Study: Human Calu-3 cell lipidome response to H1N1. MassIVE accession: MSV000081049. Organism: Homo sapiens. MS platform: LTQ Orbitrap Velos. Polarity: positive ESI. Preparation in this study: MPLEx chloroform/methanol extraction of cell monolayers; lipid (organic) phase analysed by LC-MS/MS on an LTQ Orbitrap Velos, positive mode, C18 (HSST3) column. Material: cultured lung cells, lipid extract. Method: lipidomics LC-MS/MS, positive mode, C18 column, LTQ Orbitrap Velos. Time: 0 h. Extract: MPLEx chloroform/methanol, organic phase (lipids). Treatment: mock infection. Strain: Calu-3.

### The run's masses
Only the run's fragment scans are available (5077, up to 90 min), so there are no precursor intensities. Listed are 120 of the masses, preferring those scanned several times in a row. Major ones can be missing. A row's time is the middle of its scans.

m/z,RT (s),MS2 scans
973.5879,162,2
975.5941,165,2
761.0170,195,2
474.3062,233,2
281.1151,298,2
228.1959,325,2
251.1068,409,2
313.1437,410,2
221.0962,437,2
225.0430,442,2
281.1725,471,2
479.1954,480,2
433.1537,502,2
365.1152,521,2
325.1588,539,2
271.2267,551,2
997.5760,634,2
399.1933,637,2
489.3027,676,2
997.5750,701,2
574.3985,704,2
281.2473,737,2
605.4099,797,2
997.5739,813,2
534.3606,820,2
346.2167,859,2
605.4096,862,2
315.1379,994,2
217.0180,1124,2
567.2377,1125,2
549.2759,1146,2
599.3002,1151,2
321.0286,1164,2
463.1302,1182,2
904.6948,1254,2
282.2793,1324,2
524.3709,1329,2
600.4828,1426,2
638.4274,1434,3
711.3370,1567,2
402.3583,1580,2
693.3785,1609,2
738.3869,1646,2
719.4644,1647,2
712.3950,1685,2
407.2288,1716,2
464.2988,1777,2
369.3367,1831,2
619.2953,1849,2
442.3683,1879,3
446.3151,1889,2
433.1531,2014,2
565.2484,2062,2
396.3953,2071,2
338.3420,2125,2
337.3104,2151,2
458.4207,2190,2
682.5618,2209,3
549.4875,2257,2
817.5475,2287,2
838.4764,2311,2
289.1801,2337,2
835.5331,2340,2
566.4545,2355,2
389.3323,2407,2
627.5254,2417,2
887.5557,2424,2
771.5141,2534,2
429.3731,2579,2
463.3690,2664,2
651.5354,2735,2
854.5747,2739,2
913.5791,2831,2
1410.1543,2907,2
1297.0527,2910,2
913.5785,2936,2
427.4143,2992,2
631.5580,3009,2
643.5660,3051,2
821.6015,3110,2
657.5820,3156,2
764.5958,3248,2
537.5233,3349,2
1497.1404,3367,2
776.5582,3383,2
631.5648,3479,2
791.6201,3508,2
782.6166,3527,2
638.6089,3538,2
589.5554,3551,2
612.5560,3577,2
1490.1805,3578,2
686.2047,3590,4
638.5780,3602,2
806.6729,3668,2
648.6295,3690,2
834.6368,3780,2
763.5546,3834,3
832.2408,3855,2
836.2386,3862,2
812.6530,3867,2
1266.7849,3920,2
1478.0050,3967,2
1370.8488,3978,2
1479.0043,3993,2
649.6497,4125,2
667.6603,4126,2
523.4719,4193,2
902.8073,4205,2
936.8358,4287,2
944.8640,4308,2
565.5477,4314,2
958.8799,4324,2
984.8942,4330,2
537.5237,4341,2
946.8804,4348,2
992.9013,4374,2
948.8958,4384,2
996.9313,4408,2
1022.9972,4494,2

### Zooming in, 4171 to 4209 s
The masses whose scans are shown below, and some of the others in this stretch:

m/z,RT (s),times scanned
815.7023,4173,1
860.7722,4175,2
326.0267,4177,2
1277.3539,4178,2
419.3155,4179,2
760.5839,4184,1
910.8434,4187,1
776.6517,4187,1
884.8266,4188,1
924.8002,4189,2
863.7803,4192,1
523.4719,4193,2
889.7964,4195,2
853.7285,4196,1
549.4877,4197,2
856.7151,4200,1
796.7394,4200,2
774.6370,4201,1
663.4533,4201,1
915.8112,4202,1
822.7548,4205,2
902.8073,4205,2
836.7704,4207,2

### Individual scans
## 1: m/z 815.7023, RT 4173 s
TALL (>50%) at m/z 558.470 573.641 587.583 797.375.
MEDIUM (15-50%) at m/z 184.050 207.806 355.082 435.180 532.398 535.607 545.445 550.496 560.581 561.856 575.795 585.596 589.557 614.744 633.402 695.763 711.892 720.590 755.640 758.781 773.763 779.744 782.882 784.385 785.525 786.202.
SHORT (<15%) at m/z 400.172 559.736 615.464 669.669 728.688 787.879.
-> Tentative composition C47H96N2O6P+. This scan alone may not settle the call.

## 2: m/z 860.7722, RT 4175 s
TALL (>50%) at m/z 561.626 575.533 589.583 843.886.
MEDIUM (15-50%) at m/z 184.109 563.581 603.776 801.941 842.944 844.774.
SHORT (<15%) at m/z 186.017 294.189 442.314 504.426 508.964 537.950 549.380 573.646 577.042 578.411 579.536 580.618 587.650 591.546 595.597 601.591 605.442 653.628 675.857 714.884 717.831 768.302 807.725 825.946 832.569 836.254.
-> The ion is C54H102NO6+. This scan alone may not settle the call.

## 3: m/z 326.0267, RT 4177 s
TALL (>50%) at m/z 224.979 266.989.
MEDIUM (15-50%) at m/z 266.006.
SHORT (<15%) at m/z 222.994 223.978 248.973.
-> Mass differences fit C2H4O2 to 266.006. Tentative formulas, best first: C12H12N3O4S2+, score 0.85. If right, neutral C12H11N3O4S2, [M+H]+. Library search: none.

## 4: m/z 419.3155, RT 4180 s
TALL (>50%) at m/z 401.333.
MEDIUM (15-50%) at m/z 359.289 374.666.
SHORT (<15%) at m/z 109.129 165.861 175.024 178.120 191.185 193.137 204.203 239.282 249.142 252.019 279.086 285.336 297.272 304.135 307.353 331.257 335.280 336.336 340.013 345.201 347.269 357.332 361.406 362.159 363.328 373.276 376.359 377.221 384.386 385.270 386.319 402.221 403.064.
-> The ion is C26H43O4+. This scan alone may not settle the call.

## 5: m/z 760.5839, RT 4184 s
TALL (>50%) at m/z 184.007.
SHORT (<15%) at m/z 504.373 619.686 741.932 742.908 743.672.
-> Tentative composition C42H83NO8P+. This scan alone may not settle the call. Confidence 0.70.

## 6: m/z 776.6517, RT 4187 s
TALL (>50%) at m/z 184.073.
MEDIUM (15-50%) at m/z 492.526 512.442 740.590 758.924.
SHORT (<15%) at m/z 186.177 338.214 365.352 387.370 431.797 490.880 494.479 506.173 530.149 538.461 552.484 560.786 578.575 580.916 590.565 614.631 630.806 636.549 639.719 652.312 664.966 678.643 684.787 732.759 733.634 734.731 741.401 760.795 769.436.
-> ether phosphatidylcholine; PC O-36:0; C44H90NO7P; [M+H]+.

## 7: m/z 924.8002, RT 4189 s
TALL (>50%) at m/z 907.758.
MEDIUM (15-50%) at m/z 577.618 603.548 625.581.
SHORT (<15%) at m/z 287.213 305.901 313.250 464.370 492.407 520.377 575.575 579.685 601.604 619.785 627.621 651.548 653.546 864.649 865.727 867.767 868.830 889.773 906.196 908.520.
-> Tentative composition C59H106NO6+.

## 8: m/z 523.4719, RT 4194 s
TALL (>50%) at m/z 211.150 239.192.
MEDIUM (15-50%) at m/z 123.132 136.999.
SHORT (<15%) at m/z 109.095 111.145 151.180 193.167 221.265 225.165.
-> The ion is C33H63O4+. This scan alone may not settle the call.

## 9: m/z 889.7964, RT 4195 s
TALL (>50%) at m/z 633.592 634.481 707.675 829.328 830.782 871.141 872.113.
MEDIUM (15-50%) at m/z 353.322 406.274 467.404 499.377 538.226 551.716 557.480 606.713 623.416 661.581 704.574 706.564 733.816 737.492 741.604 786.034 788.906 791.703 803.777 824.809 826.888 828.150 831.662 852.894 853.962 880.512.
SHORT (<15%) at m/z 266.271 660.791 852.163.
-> Tentative composition C55H105N2O6+. Another ion of the same compound would help confirm this.

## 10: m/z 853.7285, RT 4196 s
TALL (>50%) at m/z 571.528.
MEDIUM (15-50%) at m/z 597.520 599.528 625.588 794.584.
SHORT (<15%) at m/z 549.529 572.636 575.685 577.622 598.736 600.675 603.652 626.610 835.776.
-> Tentative composition C53H98NaO6+.

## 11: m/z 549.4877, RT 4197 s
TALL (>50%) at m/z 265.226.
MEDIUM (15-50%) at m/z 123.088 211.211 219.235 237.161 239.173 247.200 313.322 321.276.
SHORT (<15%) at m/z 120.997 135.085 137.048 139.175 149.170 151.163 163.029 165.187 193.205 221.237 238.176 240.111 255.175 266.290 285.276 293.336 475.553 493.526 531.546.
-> The ion is C35H65O4+. This scan alone may not settle the call.

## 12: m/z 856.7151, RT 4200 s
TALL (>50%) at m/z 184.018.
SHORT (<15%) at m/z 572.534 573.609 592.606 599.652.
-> Tentative composition C50H99NO7P+. This scan alone may not settle the call. Much of the strong signal is not assigned to this ion.

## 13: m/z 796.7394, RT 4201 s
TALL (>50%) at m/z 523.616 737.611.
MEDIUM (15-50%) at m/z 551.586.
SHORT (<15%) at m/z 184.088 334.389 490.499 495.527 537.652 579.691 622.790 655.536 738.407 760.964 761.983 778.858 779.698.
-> Tentative composition C49H98NO6+.

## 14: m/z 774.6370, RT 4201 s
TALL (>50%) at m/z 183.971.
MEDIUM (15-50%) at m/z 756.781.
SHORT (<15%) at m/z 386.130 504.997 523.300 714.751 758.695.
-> Tentative composition C44H89NO7P+. Much of the strong signal is not assigned to this ion.

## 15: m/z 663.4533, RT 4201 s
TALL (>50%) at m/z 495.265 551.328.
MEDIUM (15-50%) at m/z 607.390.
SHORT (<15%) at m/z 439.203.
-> Mass differences fit C4H8 to 607.390. [M+H]+ of C42H63O4P, probably Tris(2,4-di-tert-butylphenyl)phosphate, CC(C)(C)c1ccc(OP(=O)(Oc2ccc(C(C)(C)C)cc2C(C)(C)C)Oc2ccc(C(C)(C)C)cc2C(C)(C)C)c(C(C)(C)C)c1. Confidence 0.80. Class: Organic phosphoric acids and derivatives.
Ranked candidates for C42H63O4P [M+H]+: 0.80 Tris(2,4-di-tert-butylphenyl)phosphate, CC(C)(C)c1ccc(OP(=O)(Oc2ccc(C(C)(C)C)cc2C(C)(C)C)Oc2ccc(C(C)(C)C)cc2C(C)(C)C)c(C(C)(C)C)c1; 0.04 tris(3,5-ditert-butylphenyl) phosphate, CC(C)(C)c1cc(OP(=O)(Oc2cc(C(C)(C)C)cc(C(C)(C)C)c2)Oc2cc(C(C)(C)C)cc(C(C)(C)C)c2)cc(C(C)(C)C)c1; 0.16 none of these

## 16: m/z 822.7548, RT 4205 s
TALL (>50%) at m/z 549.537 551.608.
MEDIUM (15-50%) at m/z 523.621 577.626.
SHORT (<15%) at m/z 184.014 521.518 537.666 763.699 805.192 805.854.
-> Tentative composition C51H100NO6+.

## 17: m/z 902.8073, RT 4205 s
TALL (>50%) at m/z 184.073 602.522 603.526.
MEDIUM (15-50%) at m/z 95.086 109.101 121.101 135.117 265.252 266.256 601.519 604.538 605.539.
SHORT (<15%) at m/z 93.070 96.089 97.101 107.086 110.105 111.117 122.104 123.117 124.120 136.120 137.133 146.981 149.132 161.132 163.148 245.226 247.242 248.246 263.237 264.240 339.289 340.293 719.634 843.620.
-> By mass alone: 135.117 C10H15+, 121.101 C9H13+, 109.101 C8H13+, 97.101 C7H13+, 95.086 C7H11+. No formula scored well. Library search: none.

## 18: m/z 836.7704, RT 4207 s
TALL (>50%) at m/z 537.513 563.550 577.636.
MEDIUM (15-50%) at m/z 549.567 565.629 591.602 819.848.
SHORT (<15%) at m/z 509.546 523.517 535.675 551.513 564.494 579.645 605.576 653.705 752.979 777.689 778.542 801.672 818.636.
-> Tentative composition C52H102NO6+.

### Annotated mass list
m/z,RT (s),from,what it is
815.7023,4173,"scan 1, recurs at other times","tentatively C47H96N2O6P+ (perhaps background, or a peak's tail)"
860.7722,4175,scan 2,probably C54H102NO6+
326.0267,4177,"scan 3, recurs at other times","unlabelled (perhaps background, or a peak's tail)"
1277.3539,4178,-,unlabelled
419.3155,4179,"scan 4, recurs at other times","probably C26H43O4+ (perhaps background, or a peak's tail)"
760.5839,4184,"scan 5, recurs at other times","tentatively C42H83NO8P+ (perhaps background, or a peak's tail)"
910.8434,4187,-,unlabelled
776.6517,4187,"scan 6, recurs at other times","PC O-36:0, C44H90NO7P [M+H]+ (perhaps background, or a peak's tail)"
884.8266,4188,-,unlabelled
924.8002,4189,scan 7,tentatively C59H106NO6+
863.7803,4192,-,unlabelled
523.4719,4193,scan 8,probably C33H63O4+
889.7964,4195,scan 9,tentatively C55H105N2O6+
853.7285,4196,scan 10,tentatively C53H98NaO6+
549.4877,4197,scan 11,probably C35H65O4+
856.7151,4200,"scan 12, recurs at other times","tentatively C50H99NO7P+ (the spectrum may be mixed) (perhaps background, or a peak's tail)"
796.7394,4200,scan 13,tentatively C49H98NO6+
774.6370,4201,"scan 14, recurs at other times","tentatively C44H89NO7P+ (the spectrum may be mixed) (perhaps background, or a peak's tail)"
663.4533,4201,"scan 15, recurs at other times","likely Tris(2,4-di-tert-butylphenyl)phosphate, C42H63O4P [M+H]+, usually a lab contaminant (perhaps background, or a peak's tail)"
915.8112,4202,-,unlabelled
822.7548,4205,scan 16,tentatively C51H100NO6+
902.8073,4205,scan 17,unlabelled
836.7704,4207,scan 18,tentatively C52H102NO6+